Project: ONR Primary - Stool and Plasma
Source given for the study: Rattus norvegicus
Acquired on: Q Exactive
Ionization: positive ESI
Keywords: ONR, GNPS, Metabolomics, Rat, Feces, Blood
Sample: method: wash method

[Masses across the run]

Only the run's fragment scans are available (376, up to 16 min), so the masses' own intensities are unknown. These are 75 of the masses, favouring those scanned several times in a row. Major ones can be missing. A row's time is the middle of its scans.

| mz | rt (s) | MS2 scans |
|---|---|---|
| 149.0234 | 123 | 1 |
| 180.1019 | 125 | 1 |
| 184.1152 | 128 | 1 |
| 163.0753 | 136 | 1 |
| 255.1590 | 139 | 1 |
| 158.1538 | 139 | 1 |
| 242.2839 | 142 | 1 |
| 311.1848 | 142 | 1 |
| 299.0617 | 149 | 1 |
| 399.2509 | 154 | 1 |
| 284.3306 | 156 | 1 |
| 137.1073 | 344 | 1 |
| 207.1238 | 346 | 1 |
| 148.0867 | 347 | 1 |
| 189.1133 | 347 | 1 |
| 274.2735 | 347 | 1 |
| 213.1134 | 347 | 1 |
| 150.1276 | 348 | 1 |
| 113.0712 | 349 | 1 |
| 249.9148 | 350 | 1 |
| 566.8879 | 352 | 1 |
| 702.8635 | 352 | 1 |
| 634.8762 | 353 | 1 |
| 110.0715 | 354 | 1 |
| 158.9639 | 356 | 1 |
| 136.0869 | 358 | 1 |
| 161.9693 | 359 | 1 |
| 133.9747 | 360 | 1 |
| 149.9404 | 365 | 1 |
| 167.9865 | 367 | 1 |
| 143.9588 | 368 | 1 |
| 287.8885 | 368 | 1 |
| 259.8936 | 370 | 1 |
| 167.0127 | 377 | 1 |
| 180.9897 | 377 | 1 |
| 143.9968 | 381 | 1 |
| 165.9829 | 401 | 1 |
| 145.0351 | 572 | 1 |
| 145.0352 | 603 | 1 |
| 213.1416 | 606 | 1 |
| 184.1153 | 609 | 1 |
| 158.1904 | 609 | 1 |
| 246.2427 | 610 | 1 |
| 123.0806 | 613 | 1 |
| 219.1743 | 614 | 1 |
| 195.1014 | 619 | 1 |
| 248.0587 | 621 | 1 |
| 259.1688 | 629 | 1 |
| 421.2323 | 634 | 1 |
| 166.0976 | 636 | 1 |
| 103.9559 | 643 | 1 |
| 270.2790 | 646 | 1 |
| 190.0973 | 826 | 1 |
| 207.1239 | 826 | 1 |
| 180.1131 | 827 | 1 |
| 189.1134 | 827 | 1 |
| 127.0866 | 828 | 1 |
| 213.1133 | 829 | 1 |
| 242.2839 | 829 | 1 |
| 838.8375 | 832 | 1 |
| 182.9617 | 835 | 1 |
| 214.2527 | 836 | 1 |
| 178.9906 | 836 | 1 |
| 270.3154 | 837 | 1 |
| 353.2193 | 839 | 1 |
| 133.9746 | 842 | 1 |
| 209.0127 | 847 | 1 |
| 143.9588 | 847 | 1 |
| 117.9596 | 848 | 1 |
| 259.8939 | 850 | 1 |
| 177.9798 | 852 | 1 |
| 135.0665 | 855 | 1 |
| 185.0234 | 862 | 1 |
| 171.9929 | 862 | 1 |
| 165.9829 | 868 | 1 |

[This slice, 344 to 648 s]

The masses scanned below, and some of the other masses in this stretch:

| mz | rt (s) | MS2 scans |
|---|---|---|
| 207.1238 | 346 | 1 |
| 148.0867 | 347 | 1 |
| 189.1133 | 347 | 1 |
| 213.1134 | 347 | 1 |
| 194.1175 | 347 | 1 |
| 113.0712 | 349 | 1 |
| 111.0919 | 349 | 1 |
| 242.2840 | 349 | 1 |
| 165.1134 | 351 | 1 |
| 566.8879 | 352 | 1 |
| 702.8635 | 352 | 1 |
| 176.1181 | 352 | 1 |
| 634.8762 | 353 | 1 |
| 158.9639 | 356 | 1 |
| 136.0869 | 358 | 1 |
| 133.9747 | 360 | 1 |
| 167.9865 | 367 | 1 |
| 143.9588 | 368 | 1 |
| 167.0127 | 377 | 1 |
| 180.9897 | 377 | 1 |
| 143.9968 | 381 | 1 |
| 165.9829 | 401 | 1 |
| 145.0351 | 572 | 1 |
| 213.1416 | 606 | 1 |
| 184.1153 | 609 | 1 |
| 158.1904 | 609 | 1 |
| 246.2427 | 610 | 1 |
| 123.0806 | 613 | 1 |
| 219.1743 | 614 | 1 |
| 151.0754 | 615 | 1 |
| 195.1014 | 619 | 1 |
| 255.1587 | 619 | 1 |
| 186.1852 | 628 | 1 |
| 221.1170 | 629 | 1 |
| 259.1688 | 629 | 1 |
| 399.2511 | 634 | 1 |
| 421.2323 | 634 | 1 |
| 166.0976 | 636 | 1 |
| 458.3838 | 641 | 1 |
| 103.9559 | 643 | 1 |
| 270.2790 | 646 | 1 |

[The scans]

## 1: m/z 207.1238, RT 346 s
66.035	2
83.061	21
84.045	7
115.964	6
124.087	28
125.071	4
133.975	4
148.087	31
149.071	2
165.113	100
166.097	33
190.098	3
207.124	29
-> The ion is C10H15N4O+.
Peaks: m/z 207.124 C10H15N4O+ (precursor); m/z 166.097 C8H12N3O+; m/z 165.113 C8H13N4+; m/z 148.087 C8H10N3+; m/z 125.071 C6H9N2O+; m/z 124.087 C6H10N3+; m/z 84.045 C4H6NO+; m/z 83.061 C4H7N2+

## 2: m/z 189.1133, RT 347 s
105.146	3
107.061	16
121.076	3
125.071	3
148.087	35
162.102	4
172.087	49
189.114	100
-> The ion is C10H13N4+.
Peaks: m/z 189.114 C10H13N4+ (precursor); m/z 172.087 C10H10N3+; m/z 148.087 C8H10N3+; m/z 121.076 C7H9N2+; m/z 107.061 C6H7N2+

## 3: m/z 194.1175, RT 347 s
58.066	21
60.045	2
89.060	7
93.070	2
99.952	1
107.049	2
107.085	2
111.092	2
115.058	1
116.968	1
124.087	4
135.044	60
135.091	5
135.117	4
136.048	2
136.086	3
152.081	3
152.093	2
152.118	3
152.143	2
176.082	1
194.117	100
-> The ion is C11H16NO2+.
Peaks: m/z 194.117 C11H16NO2+ (precursor); m/z 135.117 C10H15+; m/z 135.044 C8H7O2+; m/z 58.066 C3H8N+
Possible structures for C11H16NO2 [M]+ (probability): (4-carboxyphenyl)methyl-trimethylazanium, C[N+](C)(C)Cc1ccc(C(=O)O)cc1 (0.28); not listed (0.72)

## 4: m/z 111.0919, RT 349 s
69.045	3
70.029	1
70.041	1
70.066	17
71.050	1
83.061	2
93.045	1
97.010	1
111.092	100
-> The ion is C6H11N2+.
Peaks: m/z 111.092 C6H11N2+ (precursor); m/z 83.061 C4H7N2+; m/z 70.066 C4H8N+; m/z 69.045 C3H5N2+

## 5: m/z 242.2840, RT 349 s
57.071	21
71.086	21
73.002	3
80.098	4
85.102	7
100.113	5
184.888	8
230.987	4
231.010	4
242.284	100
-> The ion is C16H36N+. Class: Organonitrogen compounds.
Peaks: m/z 242.284 C16H36N+ (precursor); m/z 100.113 C6H14N+; m/z 85.102 C6H13+; m/z 71.086 C5H11+; m/z 57.071 C4H9+

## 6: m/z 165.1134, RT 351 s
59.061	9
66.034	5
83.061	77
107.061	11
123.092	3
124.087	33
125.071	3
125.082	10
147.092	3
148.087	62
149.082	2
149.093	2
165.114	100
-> The ion is C8H13N4+.
Peaks: m/z 165.114 C8H13N4+ (precursor); m/z 148.087 C8H10N3+; m/z 125.082 C5H9N4+; m/z 124.087 C6H10N3+; m/z 123.092 C7H11N2+; m/z 107.061 C6H7N2+; m/z 83.061 C4H7N2+; m/z 66.034 C4H4N+; m/z 59.061 C2H7N2+

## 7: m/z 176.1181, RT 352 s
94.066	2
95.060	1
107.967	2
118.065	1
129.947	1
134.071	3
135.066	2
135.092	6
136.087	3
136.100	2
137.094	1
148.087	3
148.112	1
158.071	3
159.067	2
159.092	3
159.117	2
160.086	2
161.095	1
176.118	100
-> The ion is C10H14N3+.
Peaks: m/z 176.118 C10H14N3+ (precursor); m/z 161.095 C9H11N3+•; m/z 160.086 C9H10N3+; m/z 159.092 C10H11N2+; m/z 148.087 C8H10N3+; m/z 136.100 C8H12N2+•; m/z 136.087 C7H10N3+; m/z 135.092 C8H11N2+; m/z 134.071 C7H8N3+; m/z 118.065 C8H8N+; m/z 95.060 C5H7N2+; m/z 94.066 C6H8N+

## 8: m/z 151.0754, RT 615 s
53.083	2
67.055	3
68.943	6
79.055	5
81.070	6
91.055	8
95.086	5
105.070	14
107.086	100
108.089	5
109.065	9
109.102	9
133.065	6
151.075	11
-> Likely formula C9H10O2 ([M+H]+, ion C9H11O2+). Class: Benzene and substituted derivatives.
Peaks: m/z 151.075 C9H11O2+ (precursor); m/z 133.065 C9H9O+; m/z 109.065 C7H9O+; m/z 107.086 C8H11+; m/z 105.070 C8H9+; m/z 95.086 C7H11+; m/z 91.055 C7H7+; m/z 81.070 C6H9+; m/z 79.055 C6H7+
Possible structures for C9H10O2 [M+H]+ (probability): 3,4-Dimethylbenzoic acid, Cc1ccc(C(=O)O)cc1C (0.12); Hydrocinnamic acid, O=C(O)CCc1ccccc1 (0.09); 3,5-dimethylbenzoic acid, Cc1cc(C)cc(C(=O)O)c1 (0.08); 2,3-dimethylbenzoic acid, Cc1cccc(C(=O)O)c1C (0.07); 2,4-dimethylbenzoic acid, Cc1ccc(C(=O)O)c(C)c1 (0.05); not listed (0.59)

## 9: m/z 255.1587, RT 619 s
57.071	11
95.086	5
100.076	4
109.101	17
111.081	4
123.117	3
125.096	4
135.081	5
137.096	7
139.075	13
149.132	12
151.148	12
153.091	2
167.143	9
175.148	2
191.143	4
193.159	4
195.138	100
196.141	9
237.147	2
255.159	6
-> The ion is C14H23O4+.
Peaks: m/z 255.159 C14H23O4+ (precursor); m/z 195.138 C12H19O2+; m/z 193.159 C13H21O+; m/z 167.143 C11H19O+; m/z 151.148 C11H19+; m/z 149.132 C11H17+; m/z 139.075 C8H11O2+; m/z 137.096 C9H13O+; m/z 135.081 C9H11O+; m/z 125.096 C8H13O+; m/z 109.101 C8H13+; m/z 95.086 C7H11+; m/z 57.071 C4H9+

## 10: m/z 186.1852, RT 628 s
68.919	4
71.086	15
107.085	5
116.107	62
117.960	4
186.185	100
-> Likely formula C11H23NO ([M+H]+, ion C11H24NO+).
Peaks: m/z 186.185 C11H24NO+ (precursor); m/z 116.107 C6H14NO+; m/z 71.086 C5H11+
Possible structures for C11H23NO [M+H]+ (probability): CCC(C)CNC(=O)C(C)C(C)C (in silico) (0.15); 3-methyl-N-(2-methylbutyl)pentanamide, CCC(C)CNC(=O)CC(C)CC (0.06); N-[(2S)-2-methylbutyl]hexanamide, CCCCCC(=O)NCC(C)CC (0.04); not listed (0.75)

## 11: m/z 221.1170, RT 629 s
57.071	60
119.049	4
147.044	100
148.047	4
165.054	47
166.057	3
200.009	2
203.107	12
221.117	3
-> The ion is C13H17O3+. Class: Cinnamic acids and derivatives.
Peaks: m/z 221.117 C13H17O3+ (precursor); m/z 203.107 C13H15O2+; m/z 165.054 C9H9O3+; m/z 147.044 C9H7O2+; m/z 57.071 C4H9+

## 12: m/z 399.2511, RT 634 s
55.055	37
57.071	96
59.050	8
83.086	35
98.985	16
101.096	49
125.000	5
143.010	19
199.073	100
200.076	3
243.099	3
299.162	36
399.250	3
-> Tri(butoxyethyl)phosphate, CCCCOCCOP(=O)(OCCOCCCC)OCCOCCCC or a close isomer (C18H39O7P, [M+H]+). Class: Organic phosphoric acids and derivatives.
Peaks: m/z 399.250 C18H40O7P+ (precursor); m/z 299.162 C12H28O6P+; m/z 199.073 C6H16O5P+; m/z 143.010 C2H8O5P+; m/z 125.000 C2H6O4P+; m/z 101.096 C6H13O+; m/z 98.985 H4O4P+; m/z 83.086 C6H11+; m/z 59.050 C3H7O+; m/z 57.071 C4H9+; m/z 55.055 C4H7+
Possible structures for C18H39O7P [M+H]+ (probability): Tri(butoxyethyl)phosphate, CCCCOCCOP(=O)(OCCOCCCC)OCCOCCCC (0.48); not listed (0.52)

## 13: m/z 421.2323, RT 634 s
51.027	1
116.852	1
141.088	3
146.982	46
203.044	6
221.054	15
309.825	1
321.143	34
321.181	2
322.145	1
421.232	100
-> Elutes with scan 12, and the two masses fit one molecule, C18H39O7P, as [M+H]+ there and [M+Na]+ here. The ion is then C18H39NaO7P+.
Peaks: m/z 421.232 C18H39NaO7P+ (precursor); m/z 321.181 C13H31NaO5P+; m/z 321.143 C12H27NaO6P+; m/z 221.054 C6H15NaO5P+; m/z 203.044 C6H13NaO4P+; m/z 146.982 C2H5NaO4P+; m/z 141.088 C6H14NaO2+

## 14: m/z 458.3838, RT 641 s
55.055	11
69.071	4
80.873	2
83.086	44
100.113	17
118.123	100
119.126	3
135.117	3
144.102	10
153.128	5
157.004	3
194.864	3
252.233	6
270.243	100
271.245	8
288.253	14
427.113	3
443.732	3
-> The ion is C26H52NO5+. Class: Fatty Acyls.
Peaks: m/z 288.253 C16H34NO3+; m/z 270.243 C16H32NO2+; m/z 252.233 C16H30NO+; m/z 153.128 C10H17O+; m/z 144.102 C7H14NO2+; m/z 118.123 C6H16NO+; m/z 100.113 C6H14N+; m/z 83.086 C6H11+; m/z 69.071 C5H9+; m/z 55.055 C4H7+

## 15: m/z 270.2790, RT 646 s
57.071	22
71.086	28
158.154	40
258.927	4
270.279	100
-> Likely formula C17H35NO ([M+H]+, ion C17H36NO+).
Peaks: m/z 270.279 C17H36NO+ (precursor); m/z 158.154 C9H20NO+; m/z 71.086 C5H11+; m/z 57.071 C4H9+
Possible structures for C17H35NO [M+H]+ (probability): N,N-bis(2-ethylhexyl)formamide, CCCCC(CC)CN(C=O)CC(CC)CCCC (0.16); N,N-dioctylformamide, CCCCCCCCN(C=O)CCCCCCCC (0.06); N-octylnonanamide, CCCCCCCCNC(=O)CCCCCCCC (0.04); not listed (0.74)

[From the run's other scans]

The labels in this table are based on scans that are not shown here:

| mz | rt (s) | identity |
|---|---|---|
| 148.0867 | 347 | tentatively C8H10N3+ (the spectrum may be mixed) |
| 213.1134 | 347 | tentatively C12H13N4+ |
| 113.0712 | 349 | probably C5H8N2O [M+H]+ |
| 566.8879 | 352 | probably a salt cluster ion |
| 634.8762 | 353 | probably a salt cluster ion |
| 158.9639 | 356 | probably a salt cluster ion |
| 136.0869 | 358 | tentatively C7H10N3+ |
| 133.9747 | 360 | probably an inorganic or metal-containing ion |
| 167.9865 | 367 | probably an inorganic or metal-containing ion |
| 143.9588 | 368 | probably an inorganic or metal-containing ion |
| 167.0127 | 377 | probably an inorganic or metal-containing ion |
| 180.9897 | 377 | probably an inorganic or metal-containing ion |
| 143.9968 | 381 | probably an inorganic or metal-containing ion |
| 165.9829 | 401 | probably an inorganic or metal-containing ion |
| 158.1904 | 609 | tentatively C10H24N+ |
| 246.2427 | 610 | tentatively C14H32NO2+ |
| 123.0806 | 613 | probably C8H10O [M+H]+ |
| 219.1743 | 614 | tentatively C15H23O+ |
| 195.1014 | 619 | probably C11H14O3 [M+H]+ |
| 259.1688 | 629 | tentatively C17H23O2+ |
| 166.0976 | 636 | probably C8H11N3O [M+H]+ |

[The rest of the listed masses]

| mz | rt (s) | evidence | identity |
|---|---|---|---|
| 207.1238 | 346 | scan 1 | C10H15N4O+ |
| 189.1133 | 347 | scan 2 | C10H13N4+ |
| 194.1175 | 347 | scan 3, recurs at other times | C11H16NO2+ (perhaps background, or a peak's tail) |
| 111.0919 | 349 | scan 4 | C6H11N2+ |
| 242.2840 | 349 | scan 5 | C16H36N+ |
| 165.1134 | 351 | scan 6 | C8H13N4+ |
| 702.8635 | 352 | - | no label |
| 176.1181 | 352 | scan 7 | C10H14N3+ |
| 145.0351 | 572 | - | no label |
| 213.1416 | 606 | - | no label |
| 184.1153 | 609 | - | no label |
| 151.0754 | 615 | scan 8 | probably C9H10O2 [M+H]+ |
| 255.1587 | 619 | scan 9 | C14H23O4+ |
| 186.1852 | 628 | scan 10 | probably C11H23NO [M+H]+ |
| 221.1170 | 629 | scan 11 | C13H17O3+ |
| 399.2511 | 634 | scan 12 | Tri(butoxyethyl)phosphate or an isomer, C18H39O7P [M+H]+, usually a lab contaminant |
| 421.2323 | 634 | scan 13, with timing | probably [M+Na]+ of the molecule that gives 399.2511 (Tri(butoxyethyl)phosphate or an isomer), usually a lab contaminant |
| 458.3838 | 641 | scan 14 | C26H52NO5+ |
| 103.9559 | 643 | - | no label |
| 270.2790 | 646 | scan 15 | probably C17H35NO [M+H]+ |

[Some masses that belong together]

- At 634 s, 2 masses probably come from one molecule, Tri(butoxyethyl)phosphate or an isomer (C18H39O7P), usually a lab contaminant: 399.2511 [M+H]+ and 421.2323 [M+Na]+.